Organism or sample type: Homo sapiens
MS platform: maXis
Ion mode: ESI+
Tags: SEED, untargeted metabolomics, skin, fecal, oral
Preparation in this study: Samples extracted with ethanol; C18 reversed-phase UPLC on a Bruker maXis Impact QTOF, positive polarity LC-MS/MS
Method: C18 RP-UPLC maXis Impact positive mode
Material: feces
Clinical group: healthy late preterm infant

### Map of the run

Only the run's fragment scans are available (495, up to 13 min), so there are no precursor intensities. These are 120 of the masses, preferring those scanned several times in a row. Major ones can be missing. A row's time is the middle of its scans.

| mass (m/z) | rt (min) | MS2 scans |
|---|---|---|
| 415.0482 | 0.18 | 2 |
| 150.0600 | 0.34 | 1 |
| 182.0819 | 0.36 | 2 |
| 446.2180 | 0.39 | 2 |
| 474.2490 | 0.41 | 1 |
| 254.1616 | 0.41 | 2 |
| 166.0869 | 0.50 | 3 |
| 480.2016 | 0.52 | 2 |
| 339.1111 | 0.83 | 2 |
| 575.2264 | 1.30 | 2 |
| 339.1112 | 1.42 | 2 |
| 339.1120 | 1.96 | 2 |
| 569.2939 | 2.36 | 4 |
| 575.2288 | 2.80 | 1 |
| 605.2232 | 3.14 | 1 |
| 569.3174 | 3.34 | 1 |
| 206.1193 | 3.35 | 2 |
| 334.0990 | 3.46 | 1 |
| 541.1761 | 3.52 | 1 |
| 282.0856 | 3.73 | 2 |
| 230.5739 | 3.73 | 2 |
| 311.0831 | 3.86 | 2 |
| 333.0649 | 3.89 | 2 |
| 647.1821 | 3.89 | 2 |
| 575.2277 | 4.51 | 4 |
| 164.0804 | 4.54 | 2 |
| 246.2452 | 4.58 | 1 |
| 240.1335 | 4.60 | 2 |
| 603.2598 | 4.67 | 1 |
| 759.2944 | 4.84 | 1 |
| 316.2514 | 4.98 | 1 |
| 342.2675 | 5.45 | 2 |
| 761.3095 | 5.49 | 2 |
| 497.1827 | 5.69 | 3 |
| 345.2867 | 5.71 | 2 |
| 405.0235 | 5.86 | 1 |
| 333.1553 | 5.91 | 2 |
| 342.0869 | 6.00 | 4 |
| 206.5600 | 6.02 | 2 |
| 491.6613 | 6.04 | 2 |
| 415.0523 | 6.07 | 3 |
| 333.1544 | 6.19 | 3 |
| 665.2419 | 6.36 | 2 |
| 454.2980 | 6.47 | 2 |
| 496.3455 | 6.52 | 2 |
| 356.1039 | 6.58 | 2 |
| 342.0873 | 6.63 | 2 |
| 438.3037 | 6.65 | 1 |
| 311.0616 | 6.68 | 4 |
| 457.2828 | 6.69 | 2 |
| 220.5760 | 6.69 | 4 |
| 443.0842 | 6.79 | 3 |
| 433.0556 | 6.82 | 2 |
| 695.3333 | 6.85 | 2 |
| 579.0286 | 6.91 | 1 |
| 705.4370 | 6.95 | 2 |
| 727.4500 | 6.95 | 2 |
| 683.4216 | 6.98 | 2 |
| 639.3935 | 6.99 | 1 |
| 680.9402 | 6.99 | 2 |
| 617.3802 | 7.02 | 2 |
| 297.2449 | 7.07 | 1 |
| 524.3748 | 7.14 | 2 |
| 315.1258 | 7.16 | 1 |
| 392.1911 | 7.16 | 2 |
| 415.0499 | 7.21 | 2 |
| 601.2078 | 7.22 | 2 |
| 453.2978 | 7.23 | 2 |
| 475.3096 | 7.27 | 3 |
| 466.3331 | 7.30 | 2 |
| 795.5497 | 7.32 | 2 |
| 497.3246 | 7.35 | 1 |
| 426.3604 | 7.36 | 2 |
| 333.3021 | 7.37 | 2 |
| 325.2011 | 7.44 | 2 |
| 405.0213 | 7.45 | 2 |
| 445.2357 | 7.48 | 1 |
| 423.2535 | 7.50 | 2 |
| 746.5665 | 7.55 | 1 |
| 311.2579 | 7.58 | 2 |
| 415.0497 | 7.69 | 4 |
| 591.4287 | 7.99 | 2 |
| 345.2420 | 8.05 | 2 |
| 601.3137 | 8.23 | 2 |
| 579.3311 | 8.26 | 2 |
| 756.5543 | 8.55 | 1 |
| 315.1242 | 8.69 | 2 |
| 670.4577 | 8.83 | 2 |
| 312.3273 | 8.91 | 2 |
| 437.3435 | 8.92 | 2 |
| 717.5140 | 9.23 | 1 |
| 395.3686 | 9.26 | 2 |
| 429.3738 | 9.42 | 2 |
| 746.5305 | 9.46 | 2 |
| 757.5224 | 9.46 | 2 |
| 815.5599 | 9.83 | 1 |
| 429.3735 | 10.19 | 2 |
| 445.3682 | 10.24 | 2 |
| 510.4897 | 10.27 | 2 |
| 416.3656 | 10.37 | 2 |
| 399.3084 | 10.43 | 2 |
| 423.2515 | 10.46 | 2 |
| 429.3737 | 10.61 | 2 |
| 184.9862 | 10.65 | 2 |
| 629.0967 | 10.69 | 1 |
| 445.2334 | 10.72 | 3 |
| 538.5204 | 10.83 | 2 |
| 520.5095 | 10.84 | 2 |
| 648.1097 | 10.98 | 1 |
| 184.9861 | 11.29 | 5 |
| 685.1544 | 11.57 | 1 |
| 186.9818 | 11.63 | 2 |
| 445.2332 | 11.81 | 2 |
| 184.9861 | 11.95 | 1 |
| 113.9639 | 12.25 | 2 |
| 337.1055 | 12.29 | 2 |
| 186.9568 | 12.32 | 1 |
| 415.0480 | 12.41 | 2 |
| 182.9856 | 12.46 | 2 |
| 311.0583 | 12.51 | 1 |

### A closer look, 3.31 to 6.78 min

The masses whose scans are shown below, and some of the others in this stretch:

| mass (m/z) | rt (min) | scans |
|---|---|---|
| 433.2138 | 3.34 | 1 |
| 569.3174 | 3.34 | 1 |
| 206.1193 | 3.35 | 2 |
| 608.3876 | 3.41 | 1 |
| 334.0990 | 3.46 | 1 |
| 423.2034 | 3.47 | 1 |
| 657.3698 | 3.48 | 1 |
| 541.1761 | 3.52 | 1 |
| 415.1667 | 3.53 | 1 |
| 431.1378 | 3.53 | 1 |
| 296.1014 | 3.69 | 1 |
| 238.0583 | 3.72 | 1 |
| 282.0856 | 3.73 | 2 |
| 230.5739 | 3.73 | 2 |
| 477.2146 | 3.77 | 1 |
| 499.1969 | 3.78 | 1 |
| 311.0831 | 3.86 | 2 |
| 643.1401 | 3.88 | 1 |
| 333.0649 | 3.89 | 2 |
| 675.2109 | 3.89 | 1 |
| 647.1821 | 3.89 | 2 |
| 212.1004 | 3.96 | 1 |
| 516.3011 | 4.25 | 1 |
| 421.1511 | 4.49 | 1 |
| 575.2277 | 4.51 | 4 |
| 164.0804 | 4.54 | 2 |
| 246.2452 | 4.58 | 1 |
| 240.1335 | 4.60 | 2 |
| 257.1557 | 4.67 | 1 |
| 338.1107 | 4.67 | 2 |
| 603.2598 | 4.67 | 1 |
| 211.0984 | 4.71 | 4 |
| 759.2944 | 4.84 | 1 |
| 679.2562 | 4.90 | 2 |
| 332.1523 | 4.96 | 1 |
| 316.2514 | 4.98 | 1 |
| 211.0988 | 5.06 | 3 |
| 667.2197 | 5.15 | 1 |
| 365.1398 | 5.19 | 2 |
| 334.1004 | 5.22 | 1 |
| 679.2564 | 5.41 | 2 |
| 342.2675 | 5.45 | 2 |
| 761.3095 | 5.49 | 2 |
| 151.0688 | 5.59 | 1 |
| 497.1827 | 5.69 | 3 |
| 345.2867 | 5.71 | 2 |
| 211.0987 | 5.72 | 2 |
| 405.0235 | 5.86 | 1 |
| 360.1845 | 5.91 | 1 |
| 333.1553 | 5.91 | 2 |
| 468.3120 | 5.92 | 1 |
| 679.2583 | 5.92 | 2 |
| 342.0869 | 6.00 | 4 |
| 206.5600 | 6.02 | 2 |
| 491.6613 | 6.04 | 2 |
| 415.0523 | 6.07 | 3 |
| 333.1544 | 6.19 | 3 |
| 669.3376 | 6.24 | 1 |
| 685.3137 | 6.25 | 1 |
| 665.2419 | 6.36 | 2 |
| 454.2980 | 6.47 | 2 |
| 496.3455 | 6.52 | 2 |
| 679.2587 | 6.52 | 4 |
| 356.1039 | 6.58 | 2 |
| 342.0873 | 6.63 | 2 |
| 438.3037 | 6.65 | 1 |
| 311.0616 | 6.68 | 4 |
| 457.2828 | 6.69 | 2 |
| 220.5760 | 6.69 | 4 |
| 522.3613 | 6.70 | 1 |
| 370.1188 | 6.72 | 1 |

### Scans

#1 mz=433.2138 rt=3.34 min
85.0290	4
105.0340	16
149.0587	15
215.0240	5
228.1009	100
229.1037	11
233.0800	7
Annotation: Candidate ion formulas, none certain: C24H34O5P+, score 0.21; C26H29N2O4+, score 0.19.

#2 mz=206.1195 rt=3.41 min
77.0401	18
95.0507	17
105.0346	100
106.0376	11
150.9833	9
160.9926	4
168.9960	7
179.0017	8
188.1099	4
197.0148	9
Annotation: Candidate ion formulas, none certain: C12H16NO2+, score 0.72; C9H20NO2S+, score 0.24. If right, neutral C12H15NO2, [M+H]+. Assuming C12H16NO2+: peaks explained: 105.0346 C7H5O+, 95.0507 C6H7O+, 77.0401 C6H5+.

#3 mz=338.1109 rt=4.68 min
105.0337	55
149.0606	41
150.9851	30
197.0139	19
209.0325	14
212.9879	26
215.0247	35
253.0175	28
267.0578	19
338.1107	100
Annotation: Tentative composition C18H18NaO5+. What was isolated is the M+1 isotope of that ion.

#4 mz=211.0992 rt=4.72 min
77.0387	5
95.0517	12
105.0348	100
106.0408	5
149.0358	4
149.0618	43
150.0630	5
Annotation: [M+H]+ of C11H14O4, probably 2-(2-Hydroxyethoxy)ethyl benzoate, O=C(OCCOCCO)c1ccccc1. (p = 0.75).
Chance of each structure for C11H14O4 [M+H]+:
2-(2-Hydroxyethoxy)ethyl benzoate, O=C(OCCOCCO)c1ccccc1, p=75%
none of these, p=25%
Assigned peaks:
105.0348 C7H5O+ benzoyl
77.0387 C6H5+ phenyl

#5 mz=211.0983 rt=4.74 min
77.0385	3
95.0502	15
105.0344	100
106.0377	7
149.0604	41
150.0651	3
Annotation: [M+H]+ of C11H14O4, probably 2-(2-Hydroxyethoxy)ethyl benzoate, O=C(OCCOCCO)c1ccccc1. (p = 0.75).
Chance of each structure for C11H14O4 [M+H]+:
2-(2-Hydroxyethoxy)ethyl benzoate, O=C(OCCOCCO)c1ccccc1, p=75%
none of these, p=25%
Assigned peaks:
105.0344 C7H5O+ benzoyl
95.0502 C6H7O+ (loss of C5H8O3)

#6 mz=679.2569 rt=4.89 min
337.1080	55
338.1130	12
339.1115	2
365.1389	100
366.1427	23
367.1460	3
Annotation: Candidate ion formulas, none certain: C40H39O10+, score 0.12.

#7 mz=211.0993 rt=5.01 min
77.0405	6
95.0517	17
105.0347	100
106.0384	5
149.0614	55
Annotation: [M+H]+ of C11H14O4; a weak lead is 2-(2-Hydroxyethoxy)ethyl benzoate, O=C(OCCOCCO)c1ccccc1 or something close to it. (p = 0.52). Class: Benzene and substituted derivatives.
Chance of each structure for C11H14O4 [M+H]+:
2-(2-Hydroxyethoxy)ethyl benzoate, O=C(OCCOCCO)c1ccccc1, p=41%
none of these, p=59%
Assigned peaks:
105.0347 C7H5O+ (loss of C4H10O3)
77.0405 C6H5+ (loss of C5H10O4)

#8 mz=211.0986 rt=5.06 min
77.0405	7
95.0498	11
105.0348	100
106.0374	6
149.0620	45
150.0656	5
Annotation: [M+H]+ of C11H14O4, probably 2-(2-Hydroxyethoxy)ethyl benzoate, O=C(OCCOCCO)c1ccccc1. (p = 0.75).
Chance of each structure for C11H14O4 [M+H]+:
2-(2-Hydroxyethoxy)ethyl benzoate, O=C(OCCOCCO)c1ccccc1, p=75%
none of these, p=25%
Assigned peaks:
105.0348 C7H5O+ benzoyl
95.0498 C6H7O+ (loss of C5H8O3)
77.0405 C6H5+ phenyl

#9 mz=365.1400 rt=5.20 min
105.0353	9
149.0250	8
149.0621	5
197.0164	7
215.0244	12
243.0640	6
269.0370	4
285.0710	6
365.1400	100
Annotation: Tentative composition C20H22NaO5+. A better scan would help confirm this. (p = 0.71).
Assigned peaks:
365.1400 C20H22NaO5+ precursor
285.0710 C14H14NaO5+ (loss of C6H8)
149.0250 C8H5O3+
105.0353 C7H5O+

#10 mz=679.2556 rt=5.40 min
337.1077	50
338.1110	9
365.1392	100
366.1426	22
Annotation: Candidate ion formulas, none certain: C40H39O10+, score 0.14.

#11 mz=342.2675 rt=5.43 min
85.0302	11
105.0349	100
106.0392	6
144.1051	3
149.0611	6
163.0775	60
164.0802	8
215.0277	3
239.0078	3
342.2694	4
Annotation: A weak lead: CAR 12:1, C19H36NO4, [M]+. A better scan would help confirm this. (p = 0.52).
Assigned peaks:
163.0775 C10H11O2+
105.0349 C7H5O+
85.0302 C4H5O2+

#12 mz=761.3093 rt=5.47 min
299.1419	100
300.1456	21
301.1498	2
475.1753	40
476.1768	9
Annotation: [M+H]+ of C39H44N4O12; a weak lead is Bilirubin glucuronide, C=CC1=C(C)C(=Cc2[nH]c(Cc3[nH]c(C=C4NC(=O)C(C)=C4C=C)c(C)c3CCC(=O)O)c(CCC(=O)OC3OC(C(=O)O)C(O)C(O)C3O)c2C)NC1=O or something close to it. (p = 0.53). Class: Tetrapyrroles and derivatives.
Chance of each structure for C39H44N4O12 [M+H]+:
Bilirubin glucuronide, C=CC1=C(C)C(=Cc2[nH]c(Cc3[nH]c(C=C4NC(=O)C(C)=C4C=C)c(C)c3CCC(=O)O)c(CCC(=O)OC3OC(C(=O)O)C(O)C(O)C3O)c2C)NC1=O, p=23%
mono(glucosyluronic acid)bilirubin, C=CC1=C(C)C(=Cc2[nH]c(Cc3[nH]c(C=C4NC(=O)C(C)=C4C=C)c(C)c3CCC(=O)OC3OC(C(=O)O)C(O)C(O)C3O)c(CCC(=O)O)c2C)NC1=O, p=21%
C=CC1=C(C)C(=Cc2[nH]c(Cc3[nH]c(C=C4NC(=O)C(C)=C4C=C)c(C)c3CCC(=O)O)c(CCC(=O)OC3C(O)C(O)OC(C(=O)O)C3O)c2C)NC1=O, p=3%
C=CC1=C(C)C(=Cc2[nH]c(Cc3[nH]c(C=C4NC(=O)C(C)=C4C=C)c(C)c3CCC(=O)O)c(CCC(=O)OC3C(O)OC(C(=O)O)C(O)C3O)c2C)NC1=O, p=3%
none of these, p=50%

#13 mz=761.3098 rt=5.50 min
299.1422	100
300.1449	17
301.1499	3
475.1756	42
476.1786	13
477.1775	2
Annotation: [M+H]+ of C39H44N4O12; a weak lead is Bilirubin glucuronide, C=CC1=C(C)C(=Cc2[nH]c(Cc3[nH]c(C=C4NC(=O)C(C)=C4C=C)c(C)c3CCC(=O)O)c(CCC(=O)OC3OC(C(=O)O)C(O)C(O)C3O)c2C)NC1=O or something close to it. (p = 0.53).
Chance of each structure for C39H44N4O12 [M+H]+:
Bilirubin glucuronide, C=CC1=C(C)C(=Cc2[nH]c(Cc3[nH]c(C=C4NC(=O)C(C)=C4C=C)c(C)c3CCC(=O)O)c(CCC(=O)OC3OC(C(=O)O)C(O)C(O)C3O)c2C)NC1=O, p=23%
mono(glucosyluronic acid)bilirubin, C=CC1=C(C)C(=Cc2[nH]c(Cc3[nH]c(C=C4NC(=O)C(C)=C4C=C)c(C)c3CCC(=O)OC3OC(C(=O)O)C(O)C(O)C3O)c(CCC(=O)O)c2C)NC1=O, p=21%
C=CC1=C(C)C(=Cc2[nH]c(Cc3[nH]c(C=C4NC(=O)C(C)=C4C=C)c(C)c3CCC(=O)O)c(CCC(=O)OC3C(O)C(O)OC(C(=O)O)C3O)c2C)NC1=O, p=3%
C=CC1=C(C)C(=Cc2[nH]c(Cc3[nH]c(C=C4NC(=O)C(C)=C4C=C)c(C)c3CCC(=O)O)c(CCC(=O)OC3C(O)OC(C(=O)O)C(O)C3O)c2C)NC1=O, p=3%
none of these, p=50%

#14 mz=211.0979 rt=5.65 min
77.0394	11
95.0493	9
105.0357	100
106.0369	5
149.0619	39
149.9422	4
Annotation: Ion formula C11H15O4+; adduct and structure open. A better scan would help confirm this. Some main peaks are unassigned, so the spectrum may be mixed.

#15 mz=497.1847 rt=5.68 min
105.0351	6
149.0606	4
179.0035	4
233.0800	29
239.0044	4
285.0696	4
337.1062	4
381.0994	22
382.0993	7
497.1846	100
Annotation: Likely formula C25H30O9 ([M+Na]+, ion C25H30NaO9+). (p = 0.87).
Assigned peaks:
497.1846 C25H30NaO9+ precursor
381.0994 C19H18NaO7+ (loss of C6H12O2)
105.0351 C7H5O+

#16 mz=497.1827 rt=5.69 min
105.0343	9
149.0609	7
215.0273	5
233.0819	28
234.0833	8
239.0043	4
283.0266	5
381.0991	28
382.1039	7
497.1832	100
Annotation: Likely formula C25H30O9 ([M+Na]+, ion C25H30NaO9+). (p = 0.87).
Assigned peaks:
497.1832 C25H30NaO9+ precursor
381.0991 C19H18NaO7+ (loss of C6H12O2)
233.0819 C13H13O4+
105.0343 C7H5O+

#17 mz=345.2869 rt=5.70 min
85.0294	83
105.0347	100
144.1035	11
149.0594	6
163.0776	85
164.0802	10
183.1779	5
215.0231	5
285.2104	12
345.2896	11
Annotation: Tentative composition C19H38NO4+. What was isolated is the M+1 isotope of that ion. (p = 0.59)

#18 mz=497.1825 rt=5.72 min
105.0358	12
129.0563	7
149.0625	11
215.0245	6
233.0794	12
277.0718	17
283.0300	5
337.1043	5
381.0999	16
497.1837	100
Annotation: Ion formula C25H30NaO9+; adduct and structure open. A better scan would help confirm this.

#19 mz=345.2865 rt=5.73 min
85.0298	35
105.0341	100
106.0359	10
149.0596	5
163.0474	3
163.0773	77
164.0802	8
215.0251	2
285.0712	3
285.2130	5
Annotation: Candidate ion formulas, none certain: C17H37N4O3+, score 0.38. By mass alone: 85.0298 C4H5O2+.

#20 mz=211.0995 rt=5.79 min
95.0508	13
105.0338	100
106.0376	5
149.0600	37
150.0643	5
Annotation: [M+H]+ of C11H14O4; a weak lead is 2-(2-Hydroxyethoxy)ethyl benzoate, O=C(OCCOCCO)c1ccccc1 or something close to it. (p = 0.52). Class: Benzene and substituted derivatives.
Chance of each structure for C11H14O4 [M+H]+:
2-(2-Hydroxyethoxy)ethyl benzoate, O=C(OCCOCCO)c1ccccc1, p=41%
none of these, p=59%
Assigned peaks:
105.0338 C7H5O+ (loss of C4H10O3)
95.0508 C6H7O+ (loss of C5H8O3)

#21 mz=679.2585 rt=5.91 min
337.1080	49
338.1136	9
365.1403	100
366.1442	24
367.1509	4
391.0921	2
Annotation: Candidate ion formulas, none certain: C33H43O15+, score 0.46.

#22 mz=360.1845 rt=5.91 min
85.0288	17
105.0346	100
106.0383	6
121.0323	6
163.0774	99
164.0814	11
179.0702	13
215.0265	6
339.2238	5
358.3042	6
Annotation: [M+NH4]+ of C20H22O5; best candidate, uncertain: Di(propylene glycol) dibenzoate, CC(COCC(C)OC(=O)c1ccccc1)OC(=O)c1ccccc1. (p = 0.61).
Chance of each structure for C20H22O5 [M+NH4]+:
Di(propylene glycol) dibenzoate, CC(COCC(C)OC(=O)c1ccccc1)OC(=O)c1ccccc1, p=61%
2-(2-benzoyloxypropoxy)propyl benzoate, CC(COC(=O)c1ccccc1)OCC(C)OC(=O)c1ccccc1, p=14%
2-(1-benzoyloxypropan-2-yloxy)propyl benzoate, CC(COC(=O)c1ccccc1)OC(C)COC(=O)c1ccccc1, p=6%
3-(3-benzoyloxypropoxy)propyl benzoate, O=C(OCCCOCCCOC(=O)c1ccccc1)c1ccccc1, p=4%
none of these, p=15%
Assigned peaks:
179.0702 C10H11O3+ (loss of C10H15NO2)
163.0774 C10H11O2+ (loss of C10H15NO3)
105.0346 C7H5O+
85.0288 C4H5O2+

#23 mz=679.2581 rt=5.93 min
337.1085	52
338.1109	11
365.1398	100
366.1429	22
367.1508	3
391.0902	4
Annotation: Candidate ion formulas, none certain: C33H43O15+, score 0.40.

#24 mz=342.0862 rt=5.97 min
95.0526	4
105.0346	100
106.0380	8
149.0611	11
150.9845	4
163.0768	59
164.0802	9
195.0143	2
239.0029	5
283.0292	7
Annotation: Unassigned.

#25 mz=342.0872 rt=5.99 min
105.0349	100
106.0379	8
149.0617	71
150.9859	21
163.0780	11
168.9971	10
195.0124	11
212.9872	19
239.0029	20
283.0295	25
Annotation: Unassigned.

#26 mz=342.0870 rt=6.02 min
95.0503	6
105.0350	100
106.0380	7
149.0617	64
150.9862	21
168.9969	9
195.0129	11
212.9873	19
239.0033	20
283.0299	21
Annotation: No annotation.

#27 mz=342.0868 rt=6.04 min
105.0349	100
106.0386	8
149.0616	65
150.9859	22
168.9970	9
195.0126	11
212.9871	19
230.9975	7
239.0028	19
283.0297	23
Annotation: Unassigned.

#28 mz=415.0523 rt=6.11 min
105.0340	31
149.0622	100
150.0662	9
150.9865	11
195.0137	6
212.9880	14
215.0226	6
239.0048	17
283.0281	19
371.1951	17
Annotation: Candidate ion formulas, none certain: C17H19O8S2+, score 0.15.

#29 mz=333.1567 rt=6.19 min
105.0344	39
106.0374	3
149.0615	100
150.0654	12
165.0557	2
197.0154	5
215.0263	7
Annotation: Candidate ion formulas, none certain: C16H21N4O4+, score 0.18.

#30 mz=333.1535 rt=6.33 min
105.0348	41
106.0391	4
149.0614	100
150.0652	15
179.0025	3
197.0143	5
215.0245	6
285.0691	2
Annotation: [M+NH4]+ of C18H18O5, probably Diethylene glycol dibenzoate, O=C(OCCOCCOC(=O)c1ccccc1)c1ccccc1. What was isolated is the M+1 isotope of that ion. (p = 0.76)

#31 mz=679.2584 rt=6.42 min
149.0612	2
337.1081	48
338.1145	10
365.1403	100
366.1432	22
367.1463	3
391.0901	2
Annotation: Tentative composition C38H40NaO10+. This ion alone may not settle the call. (p = 0.63)

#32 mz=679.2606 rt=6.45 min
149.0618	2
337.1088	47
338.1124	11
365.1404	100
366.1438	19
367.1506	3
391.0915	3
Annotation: Candidate ion formulas, none certain: C33H43O15+, score 0.46.

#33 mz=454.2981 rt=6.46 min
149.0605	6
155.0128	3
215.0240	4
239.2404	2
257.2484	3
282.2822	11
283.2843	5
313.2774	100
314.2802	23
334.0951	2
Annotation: Likely the lipid LPE 16:0 (C21H44NO7P, [M+H]+). (p = 0.83).
Assigned peaks:
313.2774 C19H37O3+ (loss of C2H8NO4P)
282.2822 C18H36NO+ (loss of C3H9O6P)

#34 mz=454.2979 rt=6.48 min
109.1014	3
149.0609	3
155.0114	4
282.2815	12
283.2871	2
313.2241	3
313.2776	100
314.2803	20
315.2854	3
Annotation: Likely the lipid LPE 16:0 (C21H44NO7P, [M+H]+). (p = 0.83).
Assigned peaks:
313.2776 C19H37O3+ (loss of C2H8NO4P)
282.2815 C18H36NO+ (loss of C3H9O6P)

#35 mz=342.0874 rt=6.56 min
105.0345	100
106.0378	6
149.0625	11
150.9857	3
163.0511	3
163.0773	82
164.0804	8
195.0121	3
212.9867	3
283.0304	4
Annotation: Not annotated.

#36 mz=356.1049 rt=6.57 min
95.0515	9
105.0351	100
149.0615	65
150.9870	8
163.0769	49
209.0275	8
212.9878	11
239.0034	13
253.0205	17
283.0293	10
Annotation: Candidate ion formulas, none certain: C15H19FN3O4S+, score 0.46.

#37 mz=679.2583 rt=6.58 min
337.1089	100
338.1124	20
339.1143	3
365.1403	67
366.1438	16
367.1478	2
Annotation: Tentative composition C38H40NaO10+. This ion alone may not settle the call. (p = 0.61)

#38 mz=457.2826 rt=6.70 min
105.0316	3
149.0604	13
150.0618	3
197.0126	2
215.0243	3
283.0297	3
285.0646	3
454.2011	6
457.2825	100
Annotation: Ion formula C22H42NaO8+; adduct and structure open. This ion alone may not settle the call.

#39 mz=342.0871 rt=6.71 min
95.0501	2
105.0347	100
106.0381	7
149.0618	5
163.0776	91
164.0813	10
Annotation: No annotation.

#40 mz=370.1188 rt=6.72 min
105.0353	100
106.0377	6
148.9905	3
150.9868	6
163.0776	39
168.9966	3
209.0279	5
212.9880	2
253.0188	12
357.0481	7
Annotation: No annotation.

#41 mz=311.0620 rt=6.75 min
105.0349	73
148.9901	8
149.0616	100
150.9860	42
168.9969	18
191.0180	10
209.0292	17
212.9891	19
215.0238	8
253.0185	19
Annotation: Candidate ion formulas, none certain: C14H16ClN2O2S+, score 0.65. If right, neutral C14H15ClN2O2S, [M+H]+. Assuming C14H16ClN2O2S+: fragments: 253.0185 C11H10ClN2OS+, 215.0238 C13H8ClO+, 212.9891 C8H6ClN2OS+, 191.0180 C10H7O2S+, 105.0349 C7H5O+.

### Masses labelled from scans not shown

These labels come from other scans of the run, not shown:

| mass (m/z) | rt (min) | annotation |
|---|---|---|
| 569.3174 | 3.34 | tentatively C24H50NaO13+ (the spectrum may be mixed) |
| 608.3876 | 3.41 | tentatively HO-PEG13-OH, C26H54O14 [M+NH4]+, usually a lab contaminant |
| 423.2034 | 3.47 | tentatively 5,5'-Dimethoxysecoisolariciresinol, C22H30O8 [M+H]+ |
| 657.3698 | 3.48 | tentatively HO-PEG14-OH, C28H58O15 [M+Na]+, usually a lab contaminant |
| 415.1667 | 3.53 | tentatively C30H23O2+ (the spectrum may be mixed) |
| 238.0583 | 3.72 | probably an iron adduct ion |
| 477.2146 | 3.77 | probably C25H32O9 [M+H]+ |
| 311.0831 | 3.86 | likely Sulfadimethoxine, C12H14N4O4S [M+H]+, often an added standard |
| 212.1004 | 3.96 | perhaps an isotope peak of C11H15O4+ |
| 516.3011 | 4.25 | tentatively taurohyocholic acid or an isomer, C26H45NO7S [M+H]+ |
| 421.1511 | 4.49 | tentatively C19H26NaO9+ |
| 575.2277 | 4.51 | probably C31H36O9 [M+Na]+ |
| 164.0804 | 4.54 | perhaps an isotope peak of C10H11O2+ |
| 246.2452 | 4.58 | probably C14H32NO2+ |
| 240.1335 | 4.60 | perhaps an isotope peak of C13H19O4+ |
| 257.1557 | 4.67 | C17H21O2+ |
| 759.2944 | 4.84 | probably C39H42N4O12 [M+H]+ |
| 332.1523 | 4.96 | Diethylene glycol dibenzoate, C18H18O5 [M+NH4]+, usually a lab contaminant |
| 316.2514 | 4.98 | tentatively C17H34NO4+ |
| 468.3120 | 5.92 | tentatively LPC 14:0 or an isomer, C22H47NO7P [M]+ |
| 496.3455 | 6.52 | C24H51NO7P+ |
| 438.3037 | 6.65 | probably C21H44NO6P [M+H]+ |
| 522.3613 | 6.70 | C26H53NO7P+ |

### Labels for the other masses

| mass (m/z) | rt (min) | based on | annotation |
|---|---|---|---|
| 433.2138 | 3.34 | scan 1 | unlabelled |
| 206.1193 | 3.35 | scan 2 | unlabelled |
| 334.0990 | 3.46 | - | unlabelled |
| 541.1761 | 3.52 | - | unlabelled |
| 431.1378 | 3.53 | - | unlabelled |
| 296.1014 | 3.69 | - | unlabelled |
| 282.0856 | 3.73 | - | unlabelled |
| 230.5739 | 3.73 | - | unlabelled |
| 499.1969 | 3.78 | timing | probably [M+Na]+ of the molecule that gives 477.2146 (C25H32O9) |
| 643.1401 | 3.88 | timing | probably [2M+Na]+ of the molecule that gives 311.0831 (likely Sulfadimethoxine), often an added standard |
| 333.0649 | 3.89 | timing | probably [M+Na]+ of the molecule that gives 311.0831 (likely Sulfadimethoxine), often an added standard |
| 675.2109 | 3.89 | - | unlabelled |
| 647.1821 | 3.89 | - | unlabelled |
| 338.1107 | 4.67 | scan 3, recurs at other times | perhaps an isotope peak of C18H18NaO5+ (perhaps background, or a peak's tail) |
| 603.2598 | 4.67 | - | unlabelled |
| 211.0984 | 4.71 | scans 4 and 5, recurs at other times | likely 2-(2-Hydroxyethoxy)ethyl benzoate, C11H14O4 [M+H]+, usually a lab contaminant (perhaps background, or a peak's tail) |
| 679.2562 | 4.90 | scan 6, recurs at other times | unlabelled (perhaps background, or a peak's tail) |
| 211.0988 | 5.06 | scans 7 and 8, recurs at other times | likely 2-(2-Hydroxyethoxy)ethyl benzoate, C11H14O4 [M+H]+, usually a lab contaminant (perhaps background, or a peak's tail) |
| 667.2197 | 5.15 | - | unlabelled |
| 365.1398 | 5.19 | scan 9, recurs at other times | tentatively C20H22NaO5+ (perhaps background, or a peak's tail) |
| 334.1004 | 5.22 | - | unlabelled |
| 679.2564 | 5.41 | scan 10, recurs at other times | unlabelled (perhaps background, or a peak's tail) |
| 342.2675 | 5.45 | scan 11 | tentatively CAR 12:1, C19H36NO4 [M]+ |
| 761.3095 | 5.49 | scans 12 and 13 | tentatively Bilirubin glucuronide or an isomer, C39H44N4O12 [M+H]+ |
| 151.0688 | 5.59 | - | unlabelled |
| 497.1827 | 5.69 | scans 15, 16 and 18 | probably C25H30O9 [M+Na]+ |
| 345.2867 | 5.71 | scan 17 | perhaps an isotope peak of C19H38NO4+ |
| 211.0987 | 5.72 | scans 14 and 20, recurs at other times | tentatively 2-(2-Hydroxyethoxy)ethyl benzoate or an isomer, C11H14O4 [M+H]+, usually a lab contaminant (perhaps background, or a peak's tail) |
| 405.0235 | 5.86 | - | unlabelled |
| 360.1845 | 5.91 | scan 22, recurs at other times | tentatively Di(propylene glycol) dibenzoate, C20H22O5 [M+NH4]+, usually a lab contaminant (perhaps background, or a peak's tail) |
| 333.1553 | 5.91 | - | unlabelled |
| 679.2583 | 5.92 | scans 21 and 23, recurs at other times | unlabelled (perhaps background, or a peak's tail) |
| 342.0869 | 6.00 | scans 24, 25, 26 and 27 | unlabelled |
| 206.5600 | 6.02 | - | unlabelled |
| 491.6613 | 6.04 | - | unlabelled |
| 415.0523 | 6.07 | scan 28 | unlabelled |
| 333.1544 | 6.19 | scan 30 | perhaps an isotope peak of C18H22NO5+ |
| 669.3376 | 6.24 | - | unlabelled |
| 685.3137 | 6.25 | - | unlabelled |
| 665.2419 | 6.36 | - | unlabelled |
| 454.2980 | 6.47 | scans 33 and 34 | likely LPE 16:0, C21H44NO7P [M+H]+ |
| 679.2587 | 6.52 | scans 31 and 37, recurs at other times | tentatively C38H40NaO10+ (perhaps background, or a peak's tail) |
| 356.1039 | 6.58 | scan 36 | unlabelled |
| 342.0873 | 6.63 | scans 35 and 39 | unlabelled |
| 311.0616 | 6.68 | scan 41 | unlabelled |
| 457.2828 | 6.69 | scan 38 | probably C22H42NaO8+ |
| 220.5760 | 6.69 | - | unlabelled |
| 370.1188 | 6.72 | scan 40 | unlabelled |

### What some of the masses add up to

- At 3.77 min, 2 masses probably come from one molecule, C25H32O9: 477.2146 [M+H]+ and 499.1969 [M+Na]+.
- At 3.86 min, 3 masses probably come from one molecule, likely Sulfadimethoxine (C12H14N4O4S), often an added standard: 311.0831 [M+H]+, 333.0649 [M+Na]+ and 643.1401 [2M+Na]+.